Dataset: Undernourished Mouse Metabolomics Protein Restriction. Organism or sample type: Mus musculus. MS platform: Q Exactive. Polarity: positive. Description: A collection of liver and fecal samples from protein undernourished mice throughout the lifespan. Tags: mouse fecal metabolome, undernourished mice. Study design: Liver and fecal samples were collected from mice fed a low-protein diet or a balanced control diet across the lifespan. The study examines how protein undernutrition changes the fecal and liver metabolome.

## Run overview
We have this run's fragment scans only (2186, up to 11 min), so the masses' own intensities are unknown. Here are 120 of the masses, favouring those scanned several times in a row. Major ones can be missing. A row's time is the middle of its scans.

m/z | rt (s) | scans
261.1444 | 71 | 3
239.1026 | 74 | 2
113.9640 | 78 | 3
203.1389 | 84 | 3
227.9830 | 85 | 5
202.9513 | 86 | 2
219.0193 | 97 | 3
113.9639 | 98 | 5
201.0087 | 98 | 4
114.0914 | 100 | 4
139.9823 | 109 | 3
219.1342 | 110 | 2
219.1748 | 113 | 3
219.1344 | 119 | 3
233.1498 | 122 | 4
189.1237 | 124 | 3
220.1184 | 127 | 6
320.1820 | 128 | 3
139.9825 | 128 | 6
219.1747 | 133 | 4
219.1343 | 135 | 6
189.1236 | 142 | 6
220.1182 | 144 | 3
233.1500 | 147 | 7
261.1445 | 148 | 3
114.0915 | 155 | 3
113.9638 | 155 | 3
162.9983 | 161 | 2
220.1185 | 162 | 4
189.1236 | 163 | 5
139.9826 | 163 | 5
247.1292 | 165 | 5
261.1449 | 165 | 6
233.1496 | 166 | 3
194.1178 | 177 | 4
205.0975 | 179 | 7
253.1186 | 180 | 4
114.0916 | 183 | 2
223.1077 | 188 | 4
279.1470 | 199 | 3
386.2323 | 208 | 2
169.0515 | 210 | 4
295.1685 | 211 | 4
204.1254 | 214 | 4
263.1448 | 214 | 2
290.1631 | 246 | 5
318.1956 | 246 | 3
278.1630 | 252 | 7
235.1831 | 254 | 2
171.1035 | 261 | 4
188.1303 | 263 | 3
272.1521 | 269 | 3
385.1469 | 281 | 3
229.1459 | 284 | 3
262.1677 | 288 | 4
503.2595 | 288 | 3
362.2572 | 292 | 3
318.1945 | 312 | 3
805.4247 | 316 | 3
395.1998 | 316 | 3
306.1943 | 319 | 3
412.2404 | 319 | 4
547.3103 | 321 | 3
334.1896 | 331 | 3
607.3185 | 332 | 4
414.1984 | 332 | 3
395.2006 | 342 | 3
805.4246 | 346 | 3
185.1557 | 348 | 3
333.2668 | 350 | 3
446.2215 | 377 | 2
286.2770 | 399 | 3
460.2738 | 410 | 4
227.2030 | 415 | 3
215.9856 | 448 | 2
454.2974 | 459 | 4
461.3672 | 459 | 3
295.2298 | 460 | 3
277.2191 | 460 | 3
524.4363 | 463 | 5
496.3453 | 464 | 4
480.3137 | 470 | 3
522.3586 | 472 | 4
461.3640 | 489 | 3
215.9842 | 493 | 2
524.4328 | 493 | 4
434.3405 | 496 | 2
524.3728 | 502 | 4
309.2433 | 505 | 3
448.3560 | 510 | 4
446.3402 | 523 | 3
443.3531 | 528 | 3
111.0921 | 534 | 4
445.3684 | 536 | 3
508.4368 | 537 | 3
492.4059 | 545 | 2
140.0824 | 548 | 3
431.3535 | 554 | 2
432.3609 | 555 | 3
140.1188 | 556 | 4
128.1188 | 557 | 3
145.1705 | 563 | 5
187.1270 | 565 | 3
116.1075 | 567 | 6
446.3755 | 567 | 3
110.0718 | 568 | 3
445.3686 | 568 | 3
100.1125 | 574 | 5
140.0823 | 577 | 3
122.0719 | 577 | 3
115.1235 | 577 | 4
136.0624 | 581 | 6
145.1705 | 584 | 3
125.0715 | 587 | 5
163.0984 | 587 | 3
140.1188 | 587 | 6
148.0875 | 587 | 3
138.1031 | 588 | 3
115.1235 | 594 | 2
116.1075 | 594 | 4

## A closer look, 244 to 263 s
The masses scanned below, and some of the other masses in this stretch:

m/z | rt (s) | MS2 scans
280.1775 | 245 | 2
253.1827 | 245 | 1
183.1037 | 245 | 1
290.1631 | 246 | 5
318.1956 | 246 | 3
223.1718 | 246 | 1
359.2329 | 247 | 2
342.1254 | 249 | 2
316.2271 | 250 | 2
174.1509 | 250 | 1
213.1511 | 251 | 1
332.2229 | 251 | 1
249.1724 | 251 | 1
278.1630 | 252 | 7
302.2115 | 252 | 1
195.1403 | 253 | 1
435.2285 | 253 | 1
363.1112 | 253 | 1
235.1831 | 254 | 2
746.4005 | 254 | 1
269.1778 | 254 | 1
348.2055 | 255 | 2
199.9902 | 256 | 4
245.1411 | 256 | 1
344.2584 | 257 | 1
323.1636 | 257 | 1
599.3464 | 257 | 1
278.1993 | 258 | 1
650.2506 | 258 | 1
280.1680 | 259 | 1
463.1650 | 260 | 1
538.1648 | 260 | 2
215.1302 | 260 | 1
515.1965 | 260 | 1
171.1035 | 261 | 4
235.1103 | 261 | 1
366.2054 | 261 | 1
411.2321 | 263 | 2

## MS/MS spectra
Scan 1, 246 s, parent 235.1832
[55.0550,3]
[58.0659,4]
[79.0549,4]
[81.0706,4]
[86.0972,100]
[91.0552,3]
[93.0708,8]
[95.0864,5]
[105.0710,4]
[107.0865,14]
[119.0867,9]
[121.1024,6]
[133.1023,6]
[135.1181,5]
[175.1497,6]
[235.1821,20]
Ion C14H23N2O+, likely [M+H]+ of C14H22N2O; structure open.
Peak assignments: m/z 235.1821 C14H23N2O+ (precursor) | m/z 175.1497 C13H19+ | m/z 135.1181 C10H15+ | m/z 133.1023 C10H13+ | m/z 121.1024 C9H13+ | m/z 119.0867 C9H11+ | m/z 107.0865 C8H11+ | m/z 105.0710 C8H9+ | m/z 95.0864 C7H11+ | m/z 93.0708 C7H9+ | m/z 86.0972 C5H12N+ | m/z 81.0706 C6H9+

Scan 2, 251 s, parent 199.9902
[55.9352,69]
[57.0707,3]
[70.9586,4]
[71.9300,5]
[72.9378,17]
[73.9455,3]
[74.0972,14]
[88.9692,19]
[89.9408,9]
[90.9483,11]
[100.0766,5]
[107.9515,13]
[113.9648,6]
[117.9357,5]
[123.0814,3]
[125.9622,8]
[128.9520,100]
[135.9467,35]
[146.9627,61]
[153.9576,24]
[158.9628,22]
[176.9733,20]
Likely inorganic or metal-containing ion.

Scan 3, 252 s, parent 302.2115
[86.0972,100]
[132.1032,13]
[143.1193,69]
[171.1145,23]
Tentative composition C14H28N3O4+. A better scan would help confirm this.
Chance of each structure for C14H27N3O4 [M+H]+: CC(C)CC(N)C(=O)NCC(=O)NC(CC(C)C)C(=O)O (0.05) | Gly-Leu-Leu, CC(C)CC(NC(=O)C(CC(C)C)NC(=O)CN)C(=O)O (0.04) | Gly-Leu-Ile, CCC(C)C(NC(=O)C(CC(C)C)NC(=O)CN)C(=O)O (0.04) | other (0.87)
Peak assignments: m/z 171.1145 C8H15N2O2+ | m/z 143.1193 C7H15N2O+ | m/z 132.1032 C6H14NO2+ | m/z 86.0972 C5H12N+

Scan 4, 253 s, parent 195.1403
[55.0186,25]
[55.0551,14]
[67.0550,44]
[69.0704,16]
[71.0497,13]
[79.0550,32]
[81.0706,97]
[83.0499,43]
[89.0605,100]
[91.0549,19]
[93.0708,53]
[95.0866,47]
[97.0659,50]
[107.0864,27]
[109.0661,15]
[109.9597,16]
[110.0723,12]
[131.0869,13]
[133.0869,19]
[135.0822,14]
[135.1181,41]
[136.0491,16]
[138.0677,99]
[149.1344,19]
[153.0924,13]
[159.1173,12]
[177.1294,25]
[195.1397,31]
The ion is C12H19O2+. May be an in-source fragment.
Peak assignments: m/z 195.1397 C12H19O2+ (precursor) | m/z 177.1294 C12H17O+ | m/z 159.1173 C12H15+ | m/z 153.0924 C9H13O2+ | m/z 149.1344 C11H17+ | m/z 135.1181 C10H15+ | m/z 135.0822 C9H11O+ | m/z 131.0869 C10H11+ | m/z 109.0661 C7H9O+ | m/z 107.0864 C8H11+ | m/z 97.0659 C6H9O+ | m/z 95.0866 C7H11+ | m/z 93.0708 C7H9+ | m/z 91.0549 C7H7+ | m/z 83.0499 C5H7O+ | m/z 81.0706 C6H9+ | m/z 79.0550 C6H7+ | m/z 71.0497 C4H7O+ | m/z 69.0704 C5H9+ | m/z 67.0550 C5H7+ | m/z 55.0551 C4H7+ | m/z 55.0186 C3H3O+

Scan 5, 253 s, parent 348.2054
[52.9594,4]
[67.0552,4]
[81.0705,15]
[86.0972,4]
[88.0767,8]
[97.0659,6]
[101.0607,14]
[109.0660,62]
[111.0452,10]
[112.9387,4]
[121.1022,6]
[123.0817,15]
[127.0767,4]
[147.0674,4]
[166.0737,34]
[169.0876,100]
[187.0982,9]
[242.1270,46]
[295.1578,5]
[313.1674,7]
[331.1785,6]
Ion C16H30NO7+, likely [M+NH4]+ of C16H26O7; structure open.
Peak assignments: m/z 331.1785 C16H27O7+ | m/z 313.1674 C16H25O6+ | m/z 187.0982 C9H15O4+ | m/z 169.0876 C9H13O3+ | m/z 127.0767 C7H11O2+ | m/z 123.0817 C8H11O+ | m/z 121.1022 C9H13+ | m/z 111.0452 C6H7O2+ | m/z 109.0660 C7H9O+ | m/z 101.0607 C5H9O2+ | m/z 97.0659 C6H9O+ | m/z 81.0705 C6H9+

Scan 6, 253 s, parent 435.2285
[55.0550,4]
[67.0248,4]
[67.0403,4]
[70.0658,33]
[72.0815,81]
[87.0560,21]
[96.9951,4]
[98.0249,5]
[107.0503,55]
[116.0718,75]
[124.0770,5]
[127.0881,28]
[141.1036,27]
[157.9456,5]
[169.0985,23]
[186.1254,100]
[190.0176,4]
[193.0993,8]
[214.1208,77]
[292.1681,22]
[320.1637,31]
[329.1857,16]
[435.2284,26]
Ion C21H31N4O6+, likely [M+H]+ of C21H30N4O6; structure open. Likely class: Carboxylic acids and derivatives. A better scan would help confirm this.
Peak assignments: m/z 435.2284 C21H31N4O6+ (precursor) | m/z 169.0985 C8H13N2O2+ | m/z 141.1036 C7H13N2O+ | m/z 127.0881 C6H11N2O+ | m/z 124.0770 C7H10NO+ | m/z 116.0718 C5H10NO2+ | m/z 107.0503 C7H7O+ | m/z 98.0249 C4H4NO2+ | m/z 87.0560 C3H7N2O+ | m/z 72.0815 C4H10N+ | m/z 70.0658 C4H8N+ | m/z 55.0550 C4H7+

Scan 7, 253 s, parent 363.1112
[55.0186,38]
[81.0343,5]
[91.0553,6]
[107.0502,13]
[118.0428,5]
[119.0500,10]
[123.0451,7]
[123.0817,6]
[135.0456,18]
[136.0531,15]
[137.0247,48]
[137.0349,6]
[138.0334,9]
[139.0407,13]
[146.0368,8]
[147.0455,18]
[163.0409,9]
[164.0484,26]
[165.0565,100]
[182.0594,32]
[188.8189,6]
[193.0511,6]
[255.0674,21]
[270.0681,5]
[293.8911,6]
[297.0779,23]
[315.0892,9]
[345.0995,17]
Tentative composition C18H19O8+. A better scan would help confirm this.
Chance of each structure for C18H18O8 [M+H]+: COc1cc(C(=O)C(CO)Oc2ccc(C(=O)O)cc2OC)ccc1O (in silico) (0.12) | other (0.88)
Peak assignments: m/z 345.0995 C18H17O7+ | m/z 315.0892 C17H15O6+ | m/z 297.0779 C17H13O5+ | m/z 255.0674 C15H11O4+ | m/z 193.0511 C10H9O4+ | m/z 165.0565 C9H9O3+ | m/z 163.0409 C9H7O3+ | m/z 147.0455 C9H7O2+ | m/z 139.0407 C7H7O3+ | m/z 137.0247 C7H5O3+ | m/z 135.0456 C8H7O2+ | m/z 123.0817 C8H11O+ | m/z 123.0451 C7H7O2+ | m/z 119.0500 C8H7O+ | m/z 107.0502 C7H7O+ | m/z 91.0553 C7H7+ | m/z 81.0343 C5H5O+ | m/z 55.0186 C3H3O+

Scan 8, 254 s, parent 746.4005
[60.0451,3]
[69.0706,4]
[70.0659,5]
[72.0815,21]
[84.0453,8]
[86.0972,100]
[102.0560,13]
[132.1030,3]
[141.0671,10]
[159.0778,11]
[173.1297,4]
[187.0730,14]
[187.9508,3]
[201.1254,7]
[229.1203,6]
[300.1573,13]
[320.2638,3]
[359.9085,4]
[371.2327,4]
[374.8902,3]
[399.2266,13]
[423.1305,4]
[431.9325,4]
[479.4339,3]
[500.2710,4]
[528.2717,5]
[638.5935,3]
Ion C32H56N7O13+, likely [M+H]+ of C32H55N7O13; structure open. A better scan would help confirm this.
Peak assignments: m/z 201.1254 C9H17N2O3+ | m/z 159.0778 C6H11N2O3+ | m/z 141.0671 C6H9N2O2+ | m/z 102.0560 C4H8NO2+ | m/z 86.0972 C5H12N+ | m/z 84.0453 C4H6NO+ | m/z 72.0815 C4H10N+ | m/z 70.0659 C4H8N+

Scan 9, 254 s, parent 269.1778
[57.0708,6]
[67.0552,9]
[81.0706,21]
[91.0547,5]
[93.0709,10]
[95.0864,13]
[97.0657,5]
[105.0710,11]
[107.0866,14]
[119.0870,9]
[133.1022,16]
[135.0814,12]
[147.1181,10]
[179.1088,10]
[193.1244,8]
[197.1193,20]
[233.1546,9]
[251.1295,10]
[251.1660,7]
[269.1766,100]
Tentative composition C15H25O4+. A better scan would help confirm this.
Peak assignments: m/z 269.1766 C15H25O4+ (precursor) | m/z 251.1660 C15H23O3+ | m/z 233.1546 C15H21O2+ | m/z 197.1193 C11H17O3+ | m/z 193.1244 C12H17O2+ | m/z 179.1088 C11H15O2+ | m/z 147.1181 C11H15+ | m/z 135.0814 C9H11O+ | m/z 133.1022 C10H13+ | m/z 119.0870 C9H11+ | m/z 107.0866 C8H11+ | m/z 105.0710 C8H9+ | m/z 97.0657 C6H9O+ | m/z 95.0864 C7H11+ | m/z 93.0709 C7H9+ | m/z 91.0547 C7H7+ | m/z 81.0706 C6H9+ | m/z 67.0552 C5H7+ | m/z 57.0708 C4H9+

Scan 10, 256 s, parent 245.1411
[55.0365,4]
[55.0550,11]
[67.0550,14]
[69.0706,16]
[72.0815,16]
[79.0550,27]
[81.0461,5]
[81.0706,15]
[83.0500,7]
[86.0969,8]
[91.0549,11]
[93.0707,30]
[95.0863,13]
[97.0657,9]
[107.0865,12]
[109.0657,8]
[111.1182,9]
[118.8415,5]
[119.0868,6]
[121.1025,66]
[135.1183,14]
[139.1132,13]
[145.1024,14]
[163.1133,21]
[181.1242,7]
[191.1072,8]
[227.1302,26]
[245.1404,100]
Precursor loses H2O to 227.1302. Candidate ion formulas, none certain: C13H17N4O+ 0.63. The first would be C13H16N4O as [M+H]+. Assuming C13H17N4O+: fragment formulas: 227.1302 C13H15N4+, 163.1133 C11H15O+, 145.1024 C11H13+, 139.1132 C9H15O+, 135.1183 C10H15+, 121.1025 C9H13+, 119.0868 C9H11+, 109.0657 C7H9O+, 107.0865 C8H11+, 97.0657 C6H9O+, 95.0863 C7H11+, 93.0707 C7H9+, 91.0549 C7H7+, 86.0969 C5H12N+, 83.0500 C5H7O+, 81.0706 C6H9+, 81.0461 C4H5N2+, 79.0550 C6H7+, 72.0815 C4H10N+, 69.0706 C5H9+, 67.0550 C5H7+, 55.0550 C4H7+. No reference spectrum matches.

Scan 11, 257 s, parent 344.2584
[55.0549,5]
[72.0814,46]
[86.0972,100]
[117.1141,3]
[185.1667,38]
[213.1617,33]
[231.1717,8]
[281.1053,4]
Tentative composition C17H34N3O4+. A better scan would help confirm this.
Peak assignments: m/z 231.1717 C11H23N2O3+ | m/z 185.1667 C10H21N2O+ | m/z 86.0972 C5H12N+ | m/z 72.0814 C4H10N+ | m/z 55.0549 C4H7+

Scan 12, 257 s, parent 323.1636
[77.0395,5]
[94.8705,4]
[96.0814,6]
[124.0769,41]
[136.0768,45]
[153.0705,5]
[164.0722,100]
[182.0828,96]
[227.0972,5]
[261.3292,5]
Tentative composition C16H23N2O5+.
Peak assignments: m/z 182.0828 C9H12NO3+ | m/z 164.0722 C9H10NO2+ | m/z 153.0705 C12H9+ | m/z 136.0768 C8H10NO+ | m/z 124.0769 C7H10NO+ | m/z 96.0814 C6H10N+ | m/z 77.0395 C6H5+

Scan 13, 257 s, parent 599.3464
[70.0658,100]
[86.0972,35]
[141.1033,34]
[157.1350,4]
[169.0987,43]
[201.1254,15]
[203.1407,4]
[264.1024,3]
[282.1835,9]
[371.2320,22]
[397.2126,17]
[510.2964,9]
Ion C27H47N6O9+, likely [M+H]+ of C27H46N6O9; structure open. Likely class: Polypeptides.
Peak assignments: m/z 510.2964 C24H40N5O7+ | m/z 397.2126 C18H29N4O6+ | m/z 203.1407 C9H19N2O3+ | m/z 201.1254 C9H17N2O3+ | m/z 169.0987 C8H13N2O2+ | m/z 141.1033 C7H13N2O+ | m/z 86.0972 C5H12N+ | m/z 70.0658 C4H8N+

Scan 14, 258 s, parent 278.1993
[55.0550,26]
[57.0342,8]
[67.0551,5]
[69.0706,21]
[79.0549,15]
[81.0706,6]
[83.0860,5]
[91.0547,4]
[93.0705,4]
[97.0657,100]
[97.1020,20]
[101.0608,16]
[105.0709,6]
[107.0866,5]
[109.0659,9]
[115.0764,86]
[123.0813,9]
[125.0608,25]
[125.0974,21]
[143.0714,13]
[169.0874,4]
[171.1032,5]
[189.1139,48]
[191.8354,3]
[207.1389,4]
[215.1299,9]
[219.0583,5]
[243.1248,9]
Ion C13H28NO5+, likely [M+NH4]+ of C13H24O5; structure open.
Chance of each structure for C13H24O5 [M+NH4]+: 9-(4-hydroxybutoxy)-9-oxononanoic acid, O=C(O)CCCCCCCC(=O)OCCCCO (0.15) | other (0.85)
Peak assignments: m/z 215.1299 C11H19O4+ | m/z 207.1389 C13H19O2+ | m/z 189.1139 C9H17O4+ | m/z 143.0714 C7H11O3+ | m/z 125.0974 C8H13O+ | m/z 125.0608 C7H9O2+ | m/z 123.0813 C8H11O+ | m/z 115.0764 C6H11O2+ | m/z 109.0659 C7H9O+ | m/z 107.0866 C8H11+ | m/z 105.0709 C8H9+ | m/z 101.0608 C5H9O2+ | m/z 97.1020 C7H13+ | m/z 97.0657 C6H9O+ | m/z 93.0705 C7H9+ | m/z 83.0860 C6H11+ | m/z 81.0706 C6H9+ | m/z 79.0549 C6H7+ | m/z 69.0706 C5H9+ | m/z 67.0551 C5H7+ | m/z 57.0342 C3H5O+ | m/z 55.0550 C4H7+

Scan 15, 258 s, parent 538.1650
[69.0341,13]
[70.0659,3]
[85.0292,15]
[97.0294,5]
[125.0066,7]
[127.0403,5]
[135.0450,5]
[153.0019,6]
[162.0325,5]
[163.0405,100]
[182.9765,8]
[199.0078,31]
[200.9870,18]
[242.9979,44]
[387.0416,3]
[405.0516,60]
Ion C21H32NO13S+, likely [M+NH4]+ of C21H28O13S; structure open. Likely class: Cinnamic acids and derivatives.
Peak assignments: m/z 405.0516 C15H17O11S+ | m/z 163.0405 C9H7O3+ | m/z 135.0450 C8H7O2+ | m/z 127.0403 C6H7O3+ | m/z 97.0294 C5H5O2+ | m/z 85.0292 C4H5O2+ | m/z 69.0341 C4H5O+

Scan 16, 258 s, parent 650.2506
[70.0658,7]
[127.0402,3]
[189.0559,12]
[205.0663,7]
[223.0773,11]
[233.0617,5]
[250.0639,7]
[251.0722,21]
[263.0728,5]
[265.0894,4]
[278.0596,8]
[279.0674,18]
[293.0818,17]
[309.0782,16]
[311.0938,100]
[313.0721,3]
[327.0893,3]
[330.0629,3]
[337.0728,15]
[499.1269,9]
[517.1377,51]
Tentative composition C31H40NO14+. A better scan would help confirm this.
Peak assignments: m/z 517.1377 C25H25O12+ | m/z 337.0728 C19H13O6+ | m/z 311.0938 C18H15O5+ | m/z 309.0782 C18H13O5+ | m/z 293.0818 C18H13O4+ | m/z 279.0674 C17H11O4+ | m/z 251.0722 C16H11O3+ | m/z 233.0617 C16H9O2+ | m/z 223.0773 C15H11O2+ | m/z 205.0663 C15H9O+ | m/z 189.0559 C11H9O3+

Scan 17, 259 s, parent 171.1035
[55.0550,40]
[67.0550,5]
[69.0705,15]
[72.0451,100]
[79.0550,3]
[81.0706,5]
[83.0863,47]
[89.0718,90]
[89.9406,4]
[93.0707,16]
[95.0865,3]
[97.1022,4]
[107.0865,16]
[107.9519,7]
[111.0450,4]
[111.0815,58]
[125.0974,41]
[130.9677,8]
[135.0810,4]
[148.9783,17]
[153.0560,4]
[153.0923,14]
Ion C9H15O3+, likely [M+H]+ of C9H14O3; structure open. A better scan would help confirm this.
Peak assignments: m/z 153.0923 C9H13O2+ | m/z 125.0974 C8H13O+ | m/z 111.0815 C7H11O+ | m/z 107.0865 C8H11+ | m/z 93.0707 C7H9+ | m/z 83.0863 C6H11+ | m/z 81.0706 C6H9+ | m/z 69.0705 C5H9+ | m/z 67.0550 C5H7+ | m/z 55.0550 C4H7+

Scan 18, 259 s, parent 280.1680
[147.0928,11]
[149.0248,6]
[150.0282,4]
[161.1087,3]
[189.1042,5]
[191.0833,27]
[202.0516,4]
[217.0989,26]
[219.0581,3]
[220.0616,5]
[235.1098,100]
Tentative composition C14H22N3O3+. A better scan would help confirm this.
Peak assignments: m/z 235.1098 C12H15N2O3+ | m/z 217.0989 C12H13N2O2+ | m/z 191.0833 C10H11N2O2+ | m/z 189.1042 C11H13N2O+ | m/z 150.0282 C6H4N3O2+ | m/z 149.0248 C8H5O3+ | m/z 147.0928 C9H11N2+

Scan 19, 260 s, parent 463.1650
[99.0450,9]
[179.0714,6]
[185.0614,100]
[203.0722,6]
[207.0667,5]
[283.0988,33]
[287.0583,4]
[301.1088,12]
Precursor loses C6H10O5 to 301.1088, C6H12O6 to 283.0988. Candidate ion formulas, none certain: C23H27O10+ 0.15; C21H27N4O6S+ 0.14. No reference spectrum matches.

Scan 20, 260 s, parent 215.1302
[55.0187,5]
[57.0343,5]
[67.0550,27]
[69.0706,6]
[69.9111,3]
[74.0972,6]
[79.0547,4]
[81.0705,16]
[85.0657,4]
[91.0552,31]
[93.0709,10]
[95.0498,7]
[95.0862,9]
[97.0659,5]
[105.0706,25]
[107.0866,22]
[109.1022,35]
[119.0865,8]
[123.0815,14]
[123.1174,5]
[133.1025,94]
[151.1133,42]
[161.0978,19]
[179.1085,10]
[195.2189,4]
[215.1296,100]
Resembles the [M+H]+ spectrum of FA 12:2;O2 (m/z 229.1434); the precursor differs by -CH2. (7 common, 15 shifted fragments) Likely C11H18O4, observed as [M+H]+. Most simply one CH2 fewer (demethylated form or lower homolog), position undetermined. Treat the relationship as a lead only.
Peak assignments: m/z 215.1296 C11H19O4+ (precursor) | m/z 179.1085 C11H15O2+ | m/z 161.0978 C11H13O+ | m/z 151.1133 C10H15O+ | m/z 133.1025 C10H13+ | m/z 123.1174 C9H15+ | m/z 123.0815 C8H11O+ | m/z 119.0865 C9H11+ | m/z 109.1022 C8H13+ | m/z 107.0866 C8H11+ | m/z 105.0706 C8H9+ | m/z 97.0659 C6H9O+ | m/z 95.0862 C7H11+ | m/z 95.0498 C6H7O+ | m/z 93.0709 C7H9+ | m/z 91.0552 C7H7+ | m/z 85.0657 C5H9O+ | m/z 81.0705 C6H9+ | m/z 79.0547 C6H7+ | m/z 69.0706 C5H9+ | m/z 67.0550 C5H7+ | m/z 57.0343 C3H5O+ | m/z 55.0187 C3H3O+

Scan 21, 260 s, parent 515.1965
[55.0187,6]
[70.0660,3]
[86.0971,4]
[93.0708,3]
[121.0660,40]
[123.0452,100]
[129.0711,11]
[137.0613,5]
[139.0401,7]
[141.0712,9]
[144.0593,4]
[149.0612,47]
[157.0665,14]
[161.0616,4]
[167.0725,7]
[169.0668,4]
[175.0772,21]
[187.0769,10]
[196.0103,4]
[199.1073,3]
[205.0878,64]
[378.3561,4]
Tentative composition C27H31O10+.
Peak assignments: m/z 205.0878 C12H13O3+ | m/z 187.0769 C12H11O2+ | m/z 175.0772 C11H11O2+ | m/z 157.0665 C11H9O+ | m/z 149.0612 C9H9O2+ | m/z 141.0712 C11H9+ | m/z 139.0401 C7H7O3+ | m/z 137.0613 C8H9O2+ | m/z 129.0711 C10H9+ | m/z 123.0452 C7H7O2+ | m/z 121.0660 C8H9O+ | m/z 55.0187 C3H3O+

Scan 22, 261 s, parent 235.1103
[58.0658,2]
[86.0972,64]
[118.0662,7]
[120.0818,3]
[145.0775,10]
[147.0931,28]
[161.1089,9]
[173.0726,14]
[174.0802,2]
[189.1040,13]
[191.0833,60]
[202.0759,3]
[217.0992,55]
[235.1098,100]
The ion is C12H15N2O3+. A better scan would help confirm this.
Peak assignments: m/z 235.1098 C12H15N2O3+ (precursor) | m/z 217.0992 C12H13N2O2+ | m/z 191.0833 C10H11N2O2+ | m/z 189.1040 C11H13N2O+ | m/z 173.0726 C10H9N2O+ | m/z 161.1089 C10H13N2+ | m/z 147.0931 C9H11N2+ | m/z 145.0775 C9H9N2+ | m/z 120.0818 C8H10N+ | m/z 118.0662 C8H8N+

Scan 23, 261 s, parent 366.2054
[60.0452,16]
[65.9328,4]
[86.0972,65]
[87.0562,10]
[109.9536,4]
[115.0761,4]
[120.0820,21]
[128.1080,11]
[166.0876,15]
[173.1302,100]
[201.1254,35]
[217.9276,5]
Ion C18H28N3O5+, likely [M+H]+ of C18H27N3O5; structure open. A better scan would help confirm this.
Chance of each structure for C18H27N3O5 [M+H]+: Ser-Ile-Phe, CCC(C)C(NC(=O)C(N)CO)C(=O)NC(Cc1ccccc1)C(=O)O (0.05) | Ser-Leu-Phe, CC(C)CC(NC(=O)C(N)CO)C(=O)NC(Cc1ccccc1)C(=O)O (0.04) | Leu-Ser-Phe, CC(C)CC(N)C(=O)NC(CO)C(=O)NC(Cc1ccccc1)C(=O)O (0.03) | Ser-Phe-Ile, CCC(C)C(NC(=O)C(Cc1ccccc1)NC(=O)C(N)CO)C(=O)O (0.03) | other (0.85)
Peak assignments: m/z 201.1254 C9H17N2O3+ | m/z 173.1302 C8H17N2O2+ | m/z 166.0876 C9H12NO2+ | m/z 128.1080 C7H14NO+ | m/z 120.0820 C8H10N+ | m/z 115.0761 C6H11O2+ | m/z 87.0562 C3H7N2O+ | m/z 86.0972 C5H12N+ | m/z 60.0452 C2H6NO+

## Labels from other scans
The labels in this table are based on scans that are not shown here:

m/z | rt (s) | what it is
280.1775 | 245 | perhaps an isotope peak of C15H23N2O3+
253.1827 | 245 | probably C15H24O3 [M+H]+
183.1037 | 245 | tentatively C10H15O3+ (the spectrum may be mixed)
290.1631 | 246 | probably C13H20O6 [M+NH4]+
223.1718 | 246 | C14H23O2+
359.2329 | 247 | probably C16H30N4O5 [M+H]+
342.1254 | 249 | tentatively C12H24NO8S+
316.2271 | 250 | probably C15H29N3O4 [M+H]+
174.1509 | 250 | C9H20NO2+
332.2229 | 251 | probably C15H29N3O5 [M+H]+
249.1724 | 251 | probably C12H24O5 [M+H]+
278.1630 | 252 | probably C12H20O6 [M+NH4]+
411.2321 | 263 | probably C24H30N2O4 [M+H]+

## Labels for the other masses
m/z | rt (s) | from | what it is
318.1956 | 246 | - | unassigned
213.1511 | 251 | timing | probably [M+H-2H2O]+ of the molecule that gives 249.1724 (C12H24O5)
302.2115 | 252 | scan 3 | tentatively C14H28N3O4+
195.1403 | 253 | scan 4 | C12H19O2+
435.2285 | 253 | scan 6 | probably C21H30N4O6 [M+H]+
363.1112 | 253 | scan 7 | tentatively C18H19O8+
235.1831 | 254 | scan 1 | probably C14H22N2O [M+H]+
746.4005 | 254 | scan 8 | probably C32H55N7O13 [M+H]+
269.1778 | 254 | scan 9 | tentatively C15H25O4+
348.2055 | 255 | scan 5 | probably C16H26O7 [M+NH4]+
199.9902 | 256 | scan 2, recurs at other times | probably an inorganic or metal-containing ion (perhaps background, or a peak's tail)
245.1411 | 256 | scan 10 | unassigned
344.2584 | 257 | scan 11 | tentatively C17H34N3O4+
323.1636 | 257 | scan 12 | tentatively C16H23N2O5+
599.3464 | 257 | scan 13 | probably C27H46N6O9 [M+H]+
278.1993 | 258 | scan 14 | probably C13H24O5 [M+NH4]+
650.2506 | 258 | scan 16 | tentatively C31H40NO14+
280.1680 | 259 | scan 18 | tentatively C14H22N3O3+
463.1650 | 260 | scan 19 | unassigned
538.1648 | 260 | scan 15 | probably C21H28O13S [M+NH4]+
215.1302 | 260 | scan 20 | probably C11H18O4 [M+H]+
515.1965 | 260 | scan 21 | tentatively C27H31O10+
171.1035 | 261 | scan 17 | probably C9H14O3 [M+H]+
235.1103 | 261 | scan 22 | probably C12H15N2O3+
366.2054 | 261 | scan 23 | probably C18H27N3O5 [M+H]+

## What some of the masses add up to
- At 251 s, 2 masses probably come from one molecule, C12H24O5: 249.1724 [M+H]+ and 213.1511 [M+H-2H2O]+.